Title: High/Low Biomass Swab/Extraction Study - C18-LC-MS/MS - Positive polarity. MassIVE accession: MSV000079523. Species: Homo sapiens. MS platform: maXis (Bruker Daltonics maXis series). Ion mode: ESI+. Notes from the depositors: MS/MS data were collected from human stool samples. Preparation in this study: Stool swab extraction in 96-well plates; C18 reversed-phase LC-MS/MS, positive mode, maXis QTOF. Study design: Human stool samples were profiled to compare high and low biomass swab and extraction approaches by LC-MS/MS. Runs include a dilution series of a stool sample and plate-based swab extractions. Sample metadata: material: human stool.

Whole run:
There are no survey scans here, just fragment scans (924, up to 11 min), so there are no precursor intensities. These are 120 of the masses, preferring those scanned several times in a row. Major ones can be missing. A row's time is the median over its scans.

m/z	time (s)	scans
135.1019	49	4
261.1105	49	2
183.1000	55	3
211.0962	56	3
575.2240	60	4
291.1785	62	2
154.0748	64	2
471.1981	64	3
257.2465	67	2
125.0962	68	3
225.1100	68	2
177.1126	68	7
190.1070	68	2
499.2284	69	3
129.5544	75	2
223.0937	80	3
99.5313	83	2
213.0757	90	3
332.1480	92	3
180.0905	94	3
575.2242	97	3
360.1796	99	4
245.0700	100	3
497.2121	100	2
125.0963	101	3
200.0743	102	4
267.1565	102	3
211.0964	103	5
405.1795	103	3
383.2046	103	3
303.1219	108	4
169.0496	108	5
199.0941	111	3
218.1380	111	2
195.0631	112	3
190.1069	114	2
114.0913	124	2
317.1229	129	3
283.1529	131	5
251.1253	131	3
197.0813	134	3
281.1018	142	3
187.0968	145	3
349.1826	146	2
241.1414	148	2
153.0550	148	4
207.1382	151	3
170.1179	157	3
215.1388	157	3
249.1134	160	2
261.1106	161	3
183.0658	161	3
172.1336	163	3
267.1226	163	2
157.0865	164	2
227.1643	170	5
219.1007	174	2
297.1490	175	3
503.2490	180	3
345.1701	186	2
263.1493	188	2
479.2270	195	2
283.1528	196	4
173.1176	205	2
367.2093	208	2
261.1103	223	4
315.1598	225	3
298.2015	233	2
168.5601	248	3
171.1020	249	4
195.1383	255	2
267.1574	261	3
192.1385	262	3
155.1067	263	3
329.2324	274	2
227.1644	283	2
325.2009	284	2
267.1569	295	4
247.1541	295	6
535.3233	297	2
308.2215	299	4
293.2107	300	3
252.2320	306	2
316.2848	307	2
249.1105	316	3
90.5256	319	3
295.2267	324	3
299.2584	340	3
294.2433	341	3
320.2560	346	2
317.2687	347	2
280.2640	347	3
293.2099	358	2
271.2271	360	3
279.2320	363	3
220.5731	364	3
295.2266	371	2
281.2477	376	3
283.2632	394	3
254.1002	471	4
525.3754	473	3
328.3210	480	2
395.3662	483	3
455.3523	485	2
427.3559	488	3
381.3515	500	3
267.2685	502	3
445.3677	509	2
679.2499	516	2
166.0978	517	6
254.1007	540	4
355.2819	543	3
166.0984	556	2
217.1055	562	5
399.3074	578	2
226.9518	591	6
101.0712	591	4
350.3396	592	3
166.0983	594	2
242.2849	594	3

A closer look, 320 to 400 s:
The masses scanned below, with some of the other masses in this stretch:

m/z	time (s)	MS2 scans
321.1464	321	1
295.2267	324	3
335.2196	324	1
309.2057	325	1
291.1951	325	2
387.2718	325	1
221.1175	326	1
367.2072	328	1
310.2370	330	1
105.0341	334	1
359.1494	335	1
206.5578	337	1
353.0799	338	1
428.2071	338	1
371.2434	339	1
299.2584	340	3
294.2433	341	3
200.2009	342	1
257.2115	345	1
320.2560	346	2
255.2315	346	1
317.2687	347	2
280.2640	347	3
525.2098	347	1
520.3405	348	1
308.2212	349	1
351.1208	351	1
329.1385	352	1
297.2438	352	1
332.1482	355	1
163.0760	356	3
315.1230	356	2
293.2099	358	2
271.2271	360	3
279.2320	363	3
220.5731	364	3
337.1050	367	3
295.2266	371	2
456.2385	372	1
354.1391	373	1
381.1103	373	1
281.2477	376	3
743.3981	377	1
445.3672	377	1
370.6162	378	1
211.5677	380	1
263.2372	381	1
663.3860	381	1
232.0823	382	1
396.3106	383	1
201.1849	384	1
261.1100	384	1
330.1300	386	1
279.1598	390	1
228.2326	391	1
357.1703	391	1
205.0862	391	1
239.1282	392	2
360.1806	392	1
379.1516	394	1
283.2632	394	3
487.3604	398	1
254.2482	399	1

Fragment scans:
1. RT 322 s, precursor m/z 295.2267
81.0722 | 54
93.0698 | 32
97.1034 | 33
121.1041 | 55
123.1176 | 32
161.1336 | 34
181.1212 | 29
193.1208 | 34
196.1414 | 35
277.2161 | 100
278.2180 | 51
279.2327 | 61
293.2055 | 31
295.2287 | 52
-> Ion formula C18H31O3+; adduct and structure open. Some main peaks are unassigned, so the spectrum may be mixed.

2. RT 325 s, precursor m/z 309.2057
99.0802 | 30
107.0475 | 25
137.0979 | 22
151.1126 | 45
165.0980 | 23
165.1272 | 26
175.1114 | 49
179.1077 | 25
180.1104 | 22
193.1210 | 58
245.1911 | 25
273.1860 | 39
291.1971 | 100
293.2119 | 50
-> Ion formula C18H29O4+; adduct and structure open.
Annotated peaks:
99.0802: C6H11O+
151.1126: C10H15O+
165.1272: C11H17O+
175.1114: C12H15O+
179.1077: C11H15O2+
193.1210: C12H17O2+
245.1911: C17H25O+
273.1860: C18H25O2+
291.1971: C18H27O3+

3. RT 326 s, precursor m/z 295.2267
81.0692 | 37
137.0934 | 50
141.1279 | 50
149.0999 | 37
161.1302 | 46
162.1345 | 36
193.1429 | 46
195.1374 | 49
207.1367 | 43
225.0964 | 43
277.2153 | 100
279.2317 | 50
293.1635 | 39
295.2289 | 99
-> Tentative composition C18H31O3+.

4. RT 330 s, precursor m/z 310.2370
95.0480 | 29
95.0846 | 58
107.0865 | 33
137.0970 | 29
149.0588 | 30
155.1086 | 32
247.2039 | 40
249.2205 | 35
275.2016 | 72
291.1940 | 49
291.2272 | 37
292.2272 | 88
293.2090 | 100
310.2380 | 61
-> Ion formula C18H32NO3+; adduct and structure open.
Annotated peaks:
95.0480: C6H7O+
95.0846: C7H11+
107.0865: C8H11+
137.0970: C9H13O+
149.0588: C9H9O2+
247.2039: C17H27O+
249.2205: C17H29O+
275.2016: C18H27O2+
292.2272: C18H30NO2+
293.2090: C18H29O3+
310.2380: precursor

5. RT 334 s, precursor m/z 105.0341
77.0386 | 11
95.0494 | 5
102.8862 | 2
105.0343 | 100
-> Ion formula C7H5O+; adduct and structure open. Possibly formed in the source.
Annotated peaks:
77.0386: C6H5+
105.0343: precursor

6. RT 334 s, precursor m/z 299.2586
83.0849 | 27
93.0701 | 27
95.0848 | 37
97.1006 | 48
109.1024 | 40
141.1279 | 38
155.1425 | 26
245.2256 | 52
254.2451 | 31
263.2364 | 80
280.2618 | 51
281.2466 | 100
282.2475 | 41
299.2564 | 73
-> Ion formula C18H35O3+; adduct and structure open.
Annotated peaks:
83.0849: C6H11+
93.0701: C7H9+
95.0848: C7H11+
97.1006: C7H13+
109.1024: C8H13+
141.1279: C9H17O+
155.1425: C10H19O+
245.2256: C18H29+
263.2364: C18H31O+
281.2466: C18H33O2+
299.2564: precursor

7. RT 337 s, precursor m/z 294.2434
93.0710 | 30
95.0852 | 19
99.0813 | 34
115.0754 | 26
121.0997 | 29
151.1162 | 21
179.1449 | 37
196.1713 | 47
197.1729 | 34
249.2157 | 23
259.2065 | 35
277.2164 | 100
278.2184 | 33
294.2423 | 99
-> Ion formula C18H32NO2+; adduct and structure open.
Annotated peaks:
93.0710: C7H9+
95.0852: C7H11+
99.0813: C6H11O+
115.0754: C6H11O2+
179.1449: C12H19O+
196.1713: C12H22NO+
259.2065: C18H27O+
277.2164: C18H29O2+
294.2423: precursor

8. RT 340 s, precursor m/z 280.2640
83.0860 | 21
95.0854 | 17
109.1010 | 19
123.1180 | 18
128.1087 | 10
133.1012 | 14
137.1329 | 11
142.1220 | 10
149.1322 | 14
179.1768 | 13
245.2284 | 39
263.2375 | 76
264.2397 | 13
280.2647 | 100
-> Ion formula C18H34NO+; adduct and structure open.
Annotated peaks:
83.0860: C6H11+
95.0854: C7H11+
109.1010: C8H13+
123.1180: C9H15+
133.1012: C10H13+
137.1329: C10H17+
142.1220: C8H16NO+
149.1322: C11H17+
245.2284: C18H29+
263.2375: C18H31O+
280.2647: precursor

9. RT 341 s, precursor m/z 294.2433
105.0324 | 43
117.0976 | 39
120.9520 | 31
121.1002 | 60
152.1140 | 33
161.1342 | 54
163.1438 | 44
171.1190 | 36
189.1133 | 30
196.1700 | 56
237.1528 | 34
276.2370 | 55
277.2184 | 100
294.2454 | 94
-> Ion formula C18H32NO2+; adduct and structure open. Some main peaks are unassigned, so the spectrum may be mixed.

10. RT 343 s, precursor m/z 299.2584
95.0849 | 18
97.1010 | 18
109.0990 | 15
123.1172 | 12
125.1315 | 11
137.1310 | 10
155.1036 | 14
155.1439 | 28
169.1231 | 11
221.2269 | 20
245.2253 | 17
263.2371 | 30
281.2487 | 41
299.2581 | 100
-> Ion formula C18H35O3+; adduct and structure open.
Annotated peaks:
95.0849: C7H11+
97.1010: C7H13+
123.1172: C9H15+
125.1315: C9H17+
155.1439: C10H19O+
169.1231: C10H17O2+
221.2269: C16H29+
245.2253: C18H29+
263.2371: C18H31O+
281.2487: C18H33O2+
299.2581: precursor

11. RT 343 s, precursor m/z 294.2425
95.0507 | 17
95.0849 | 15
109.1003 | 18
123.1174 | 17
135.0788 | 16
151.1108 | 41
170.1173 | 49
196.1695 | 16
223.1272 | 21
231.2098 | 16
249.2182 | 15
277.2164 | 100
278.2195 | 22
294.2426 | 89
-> Tentative composition C18H32NO2+.
Annotated peaks:
95.0507: C6H7O+
95.0849: C7H11+
109.1003: C8H13+
123.1174: C9H15+
151.1108: C10H15O+
170.1173: C9H16NO2+
196.1695: C12H22NO+
231.2098: C17H27+
277.2164: C18H29O2+
294.2426: precursor

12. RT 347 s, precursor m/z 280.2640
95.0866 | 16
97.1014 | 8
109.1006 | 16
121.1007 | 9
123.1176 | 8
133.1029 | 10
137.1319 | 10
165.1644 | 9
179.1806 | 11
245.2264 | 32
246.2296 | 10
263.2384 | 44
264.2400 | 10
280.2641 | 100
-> Tentatively the lipid FA 18:2 amide (C18H33NO, [M+H]+).
Annotated peaks:
95.0866: C7H11+
97.1014: C7H13+
109.1006: C8H13+
121.1007: C9H13+
123.1176: C9H15+
137.1319: C10H17+
165.1644: C12H21+
179.1806: C13H23+
245.2264: C18H29+
263.2384: C18H31O+
280.2641: precursor

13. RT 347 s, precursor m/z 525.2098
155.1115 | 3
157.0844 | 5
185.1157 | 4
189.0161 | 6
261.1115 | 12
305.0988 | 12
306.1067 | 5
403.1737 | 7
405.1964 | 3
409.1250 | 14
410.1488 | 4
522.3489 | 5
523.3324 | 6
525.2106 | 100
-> Unknown.

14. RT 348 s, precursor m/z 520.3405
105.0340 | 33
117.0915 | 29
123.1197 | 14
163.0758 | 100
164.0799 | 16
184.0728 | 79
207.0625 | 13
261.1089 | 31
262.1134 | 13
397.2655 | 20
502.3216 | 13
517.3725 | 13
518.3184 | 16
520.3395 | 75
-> [M+H]+ of LPC 18:2, C26H50NO7P (rule-based lipid annotation). The chain is known only by its carbons and double bonds.
Annotated peaks:
105.0340: C7H5O+
117.0915: C6H13O2+
163.0758: C10H11O2+
184.0728: C5H15NO4P+
261.1089: C8H22O7P+
520.3395: precursor

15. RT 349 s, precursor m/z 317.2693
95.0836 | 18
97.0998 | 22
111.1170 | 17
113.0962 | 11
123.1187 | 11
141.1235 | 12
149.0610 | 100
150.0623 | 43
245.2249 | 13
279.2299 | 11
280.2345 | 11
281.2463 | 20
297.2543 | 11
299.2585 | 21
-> Ion formula C18H37O4+; adduct and structure open.

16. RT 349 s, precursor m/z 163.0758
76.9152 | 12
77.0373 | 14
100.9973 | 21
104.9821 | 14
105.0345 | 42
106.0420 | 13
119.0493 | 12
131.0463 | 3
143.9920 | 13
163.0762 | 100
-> Likely formula C10H10O2 ([M+H]+, ion C10H11O2+).
Ranked candidates for C10H10O2 [M+H]+:
Benzoylacetone, CC(=O)CC(=O)c1ccccc1 (0.24)
1-(7-methoxycyclohepta-1,3,4,6-tetraen-1-yl)ethanone, COC1=CC=C=CC=C1C(C)=O (0.21)
Allyl benzoate, C=CCOC(=O)c1ccccc1 (0.08)
something else (0.47)
Annotated peaks:
77.0373: C6H5+
105.0345: C7H5O+
119.0493: C8H7O+
163.0762: precursor

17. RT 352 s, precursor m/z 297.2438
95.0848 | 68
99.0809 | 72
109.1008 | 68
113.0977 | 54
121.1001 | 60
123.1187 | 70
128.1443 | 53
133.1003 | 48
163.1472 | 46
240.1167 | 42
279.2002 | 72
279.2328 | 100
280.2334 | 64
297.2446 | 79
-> Ion formula C18H33O3+; adduct and structure open. Some main peaks are unassigned, so the spectrum may be mixed.

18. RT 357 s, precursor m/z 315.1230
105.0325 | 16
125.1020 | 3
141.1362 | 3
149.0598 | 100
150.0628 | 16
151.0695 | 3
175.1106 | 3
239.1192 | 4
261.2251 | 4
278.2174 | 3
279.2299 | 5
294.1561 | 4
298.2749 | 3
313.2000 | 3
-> [M+H]+ of C18H18O5; a weak lead is Diethylene glycol dibenzoate, O=C(OCCOCCOC(=O)c1ccccc1)c1ccccc1 or something close to it. A better scan would help confirm this.
Ranked candidates for C18H18O5 [M+H]+:
Diethylene glycol dibenzoate, O=C(OCCOCCOC(=O)c1ccccc1)c1ccccc1 (0.31)
something else (0.69)
Annotated peaks:
105.0325: C7H5O+
149.0598: C9H9O2+

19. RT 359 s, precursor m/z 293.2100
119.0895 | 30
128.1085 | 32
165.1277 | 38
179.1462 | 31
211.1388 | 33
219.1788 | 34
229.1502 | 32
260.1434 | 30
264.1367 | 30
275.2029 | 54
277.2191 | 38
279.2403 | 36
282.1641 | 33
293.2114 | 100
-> Tentative composition C18H29O3+. A better scan would help confirm this. Some main peaks are unassigned, so the spectrum may be mixed.

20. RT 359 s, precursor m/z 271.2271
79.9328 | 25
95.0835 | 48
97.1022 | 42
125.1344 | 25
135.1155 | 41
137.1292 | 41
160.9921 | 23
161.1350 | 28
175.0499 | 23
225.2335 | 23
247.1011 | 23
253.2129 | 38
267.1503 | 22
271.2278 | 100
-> Tentative composition C16H31O3+. Some main peaks are unassigned, so the spectrum may be mixed.

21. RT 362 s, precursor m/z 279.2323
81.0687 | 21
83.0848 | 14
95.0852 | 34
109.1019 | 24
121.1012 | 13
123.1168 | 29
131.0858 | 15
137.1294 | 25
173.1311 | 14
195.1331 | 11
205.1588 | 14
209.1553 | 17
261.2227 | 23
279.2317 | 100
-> Ion formula C18H31O2+; adduct and structure open.

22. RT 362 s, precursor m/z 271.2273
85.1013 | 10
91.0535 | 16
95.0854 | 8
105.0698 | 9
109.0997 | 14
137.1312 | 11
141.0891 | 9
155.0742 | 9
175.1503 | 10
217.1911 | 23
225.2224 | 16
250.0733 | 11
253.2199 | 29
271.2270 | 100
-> Tentative composition C16H31O3+.

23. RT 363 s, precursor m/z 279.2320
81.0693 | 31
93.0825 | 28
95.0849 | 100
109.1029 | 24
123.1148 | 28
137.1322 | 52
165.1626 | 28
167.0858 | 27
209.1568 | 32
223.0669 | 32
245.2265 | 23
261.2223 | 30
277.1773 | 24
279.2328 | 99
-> Ion formula C18H31O2+; adduct and structure open. Some main peaks are unassigned, so the spectrum may be mixed.

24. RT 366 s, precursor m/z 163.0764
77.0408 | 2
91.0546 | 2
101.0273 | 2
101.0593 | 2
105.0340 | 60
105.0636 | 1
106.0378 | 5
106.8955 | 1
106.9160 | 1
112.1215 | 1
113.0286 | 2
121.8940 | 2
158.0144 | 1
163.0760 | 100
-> Ion formula C10H11O2+; adduct and structure open. A better scan would help confirm this.
Ranked candidates for C10H10O2 [M+H]+:
Allyl benzoate, C=CCOC(=O)c1ccccc1 (0.43)
Benzoylacetone, CC(=O)CC(=O)c1ccccc1 (0.16)
something else (0.41)
Annotated peaks:
105.0340: C7H5O+
163.0760: precursor

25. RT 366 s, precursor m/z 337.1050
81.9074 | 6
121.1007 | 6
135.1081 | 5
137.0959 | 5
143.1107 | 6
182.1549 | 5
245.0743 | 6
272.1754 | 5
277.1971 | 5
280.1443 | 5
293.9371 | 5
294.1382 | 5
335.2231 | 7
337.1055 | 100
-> Ion formula C18H18NaO5+; adduct and structure open. Another ion of the same compound would help confirm this.

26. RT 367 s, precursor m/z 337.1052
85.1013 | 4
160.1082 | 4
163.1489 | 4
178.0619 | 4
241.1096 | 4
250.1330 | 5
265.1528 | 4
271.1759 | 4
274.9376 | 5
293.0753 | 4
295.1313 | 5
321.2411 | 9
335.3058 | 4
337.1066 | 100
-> Tentative composition C18H18NaO5+. Another ion of the same compound would help confirm this.

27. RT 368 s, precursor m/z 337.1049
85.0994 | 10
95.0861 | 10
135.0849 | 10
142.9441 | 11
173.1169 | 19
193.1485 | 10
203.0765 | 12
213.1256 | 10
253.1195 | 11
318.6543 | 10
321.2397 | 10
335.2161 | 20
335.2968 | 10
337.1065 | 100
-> Tentative composition C18H18NaO5+. Another ion of the same compound would help confirm this.

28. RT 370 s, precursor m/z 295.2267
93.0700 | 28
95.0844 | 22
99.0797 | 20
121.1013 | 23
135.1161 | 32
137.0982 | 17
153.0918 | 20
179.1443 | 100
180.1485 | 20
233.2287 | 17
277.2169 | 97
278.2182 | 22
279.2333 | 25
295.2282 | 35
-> Ion formula C18H31O3+; adduct and structure open.
Annotated peaks:
93.0700: C7H9+
95.0844: C7H11+
99.0797: C6H11O+
121.1013: C9H13+
135.1161: C10H15+
153.0918: C9H13O2+
179.1443: C12H19O+
233.2287: C17H29+
277.2169: C18H29O2+
295.2282: precursor

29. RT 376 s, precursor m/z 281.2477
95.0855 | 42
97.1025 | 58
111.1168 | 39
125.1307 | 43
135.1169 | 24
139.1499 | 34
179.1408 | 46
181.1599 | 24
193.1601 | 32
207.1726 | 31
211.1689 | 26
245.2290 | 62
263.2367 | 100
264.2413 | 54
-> Likely formula C18H32O2 ([M+H]+, ion C18H33O2+).
Annotated peaks:
95.0855: C7H11+
97.1025: C7H13+
111.1168: C8H15+
135.1169: C10H15+
181.1599: C12H21O+
193.1601: C13H21O+
207.1726: C14H23O+
211.1689: C13H23O2+
263.2367: C18H31O+

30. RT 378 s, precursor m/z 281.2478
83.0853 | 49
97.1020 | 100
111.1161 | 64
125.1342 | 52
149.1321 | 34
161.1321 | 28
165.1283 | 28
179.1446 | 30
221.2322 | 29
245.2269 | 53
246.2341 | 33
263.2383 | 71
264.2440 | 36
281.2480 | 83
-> Ion formula C18H33O2+; adduct and structure open. Likely class: Fatty Acyls.
Annotated peaks:
83.0853: C6H11+
97.1020: C7H13+
111.1161: C8H15+
149.1321: C11H17+
165.1283: C11H17O+
179.1446: C12H19O+
245.2269: C18H29+
263.2383: C18H31O+
281.2480: precursor

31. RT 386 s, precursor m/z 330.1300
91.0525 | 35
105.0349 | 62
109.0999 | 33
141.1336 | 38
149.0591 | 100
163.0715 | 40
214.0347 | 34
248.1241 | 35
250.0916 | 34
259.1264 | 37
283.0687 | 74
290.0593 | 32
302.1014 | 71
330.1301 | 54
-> No annotation.

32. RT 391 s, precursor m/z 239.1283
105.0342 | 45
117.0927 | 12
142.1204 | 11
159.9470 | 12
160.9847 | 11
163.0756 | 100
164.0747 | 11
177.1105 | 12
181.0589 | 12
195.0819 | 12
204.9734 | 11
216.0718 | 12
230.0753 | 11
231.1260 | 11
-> Likely formula C13H18O4 ([M+H]+, ion C13H19O4+).
Ranked candidates for C13H18O4 [M+H]+:
1-(2-hydroxypropoxy)propan-2-yl benzoate, CC(O)COCC(C)OC(=O)c1ccccc1 (0.38)
1-(1-hydroxypropan-2-yloxy)propan-2-yl benzoate, CC(CO)OCC(C)OC(=O)c1ccccc1 (0.09)
something else (0.53)
Annotated peaks:
105.0342: C7H5O+
117.0927: C6H13O2+
163.0756: C10H11O2+

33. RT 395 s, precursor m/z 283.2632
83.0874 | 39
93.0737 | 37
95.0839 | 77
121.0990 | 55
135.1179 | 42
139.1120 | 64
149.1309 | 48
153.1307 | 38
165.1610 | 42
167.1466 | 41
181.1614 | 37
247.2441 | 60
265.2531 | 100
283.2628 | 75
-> Ion formula C18H35O2+; adduct and structure open. Some main peaks are unassigned, so the spectrum may be mixed.

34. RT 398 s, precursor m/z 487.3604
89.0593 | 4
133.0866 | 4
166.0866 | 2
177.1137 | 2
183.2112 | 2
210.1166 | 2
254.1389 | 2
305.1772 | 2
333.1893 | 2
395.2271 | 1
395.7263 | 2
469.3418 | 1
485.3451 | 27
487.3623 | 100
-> Tentative composition C25H52NaO7+. Another ion of the same compound would help confirm this.

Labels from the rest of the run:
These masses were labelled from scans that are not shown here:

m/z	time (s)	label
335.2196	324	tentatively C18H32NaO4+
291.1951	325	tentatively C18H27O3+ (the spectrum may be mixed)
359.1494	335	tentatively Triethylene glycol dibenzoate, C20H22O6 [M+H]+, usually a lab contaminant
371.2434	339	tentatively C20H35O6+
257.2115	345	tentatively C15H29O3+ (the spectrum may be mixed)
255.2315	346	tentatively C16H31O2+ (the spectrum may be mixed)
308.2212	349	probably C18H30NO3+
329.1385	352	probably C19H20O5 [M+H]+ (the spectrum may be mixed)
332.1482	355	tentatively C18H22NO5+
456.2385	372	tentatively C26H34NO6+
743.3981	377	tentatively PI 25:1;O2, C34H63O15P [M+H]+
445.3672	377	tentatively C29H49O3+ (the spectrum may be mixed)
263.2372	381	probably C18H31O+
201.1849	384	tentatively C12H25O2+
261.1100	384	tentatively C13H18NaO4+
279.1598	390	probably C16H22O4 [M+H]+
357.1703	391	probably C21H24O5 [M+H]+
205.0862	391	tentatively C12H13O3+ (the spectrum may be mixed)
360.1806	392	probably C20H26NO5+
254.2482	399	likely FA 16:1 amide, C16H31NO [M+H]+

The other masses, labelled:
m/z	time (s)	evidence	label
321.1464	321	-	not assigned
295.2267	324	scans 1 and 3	probably C18H31O3+ (the spectrum may be mixed)
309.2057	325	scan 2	C18H29O4+
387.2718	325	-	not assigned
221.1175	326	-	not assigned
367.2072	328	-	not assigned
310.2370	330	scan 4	C18H32NO3+
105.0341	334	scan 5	C7H5O+
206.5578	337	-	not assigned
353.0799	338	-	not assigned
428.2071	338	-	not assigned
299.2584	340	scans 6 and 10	C18H35O3+
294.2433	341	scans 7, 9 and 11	C18H32NO2+
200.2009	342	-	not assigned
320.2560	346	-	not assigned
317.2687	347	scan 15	probably C18H37O4+
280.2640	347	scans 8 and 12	tentatively FA 18:2 amide, C18H33NO [M+H]+
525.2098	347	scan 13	not assigned
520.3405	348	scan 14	LPC 18:2, C26H50NO7P [M+H]+
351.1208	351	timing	probably [M+Na]+ of the molecule that gives 329.1385 (C19H20O5)
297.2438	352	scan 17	probably C18H33O3+ (the spectrum may be mixed)
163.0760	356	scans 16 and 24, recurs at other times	probably C10H10O2 [M+H]+ (perhaps background, or a peak's tail)
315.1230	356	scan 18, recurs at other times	tentatively Diethylene glycol dibenzoate or an isomer, C18H18O5 [M+H]+, usually a lab contaminant (perhaps background, or a peak's tail)
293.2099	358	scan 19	tentatively C18H29O3+ (the spectrum may be mixed)
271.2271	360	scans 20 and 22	tentatively C16H31O3+ (the spectrum may be mixed)
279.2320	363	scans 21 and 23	probably C18H31O2+
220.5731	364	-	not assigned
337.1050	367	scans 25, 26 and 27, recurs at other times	probably C18H18NaO5+ (perhaps background, or a peak's tail)
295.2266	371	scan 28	C18H31O3+
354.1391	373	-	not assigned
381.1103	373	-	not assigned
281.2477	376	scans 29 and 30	probably C18H32O2 [M+H]+
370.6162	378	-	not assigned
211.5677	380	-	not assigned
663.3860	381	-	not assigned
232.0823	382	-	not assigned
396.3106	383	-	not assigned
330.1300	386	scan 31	not assigned
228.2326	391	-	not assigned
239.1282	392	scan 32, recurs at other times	probably C13H18O4 [M+H]+ (perhaps background, or a peak's tail)
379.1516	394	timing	probably [M+Na]+ of the molecule that gives 357.1703 (C21H24O5)
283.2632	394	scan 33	probably C18H35O2+ (the spectrum may be mixed)
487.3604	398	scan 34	tentatively C25H52NaO7+

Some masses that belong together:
- At 352 s, 2 masses probably come from one molecule, C19H20O5: 329.1385 [M+H]+ and 351.1208 [M+Na]+.
- At 391 s, 2 masses probably come from one molecule, C21H24O5: 357.1703 [M+H]+ and 379.1516 [M+Na]+.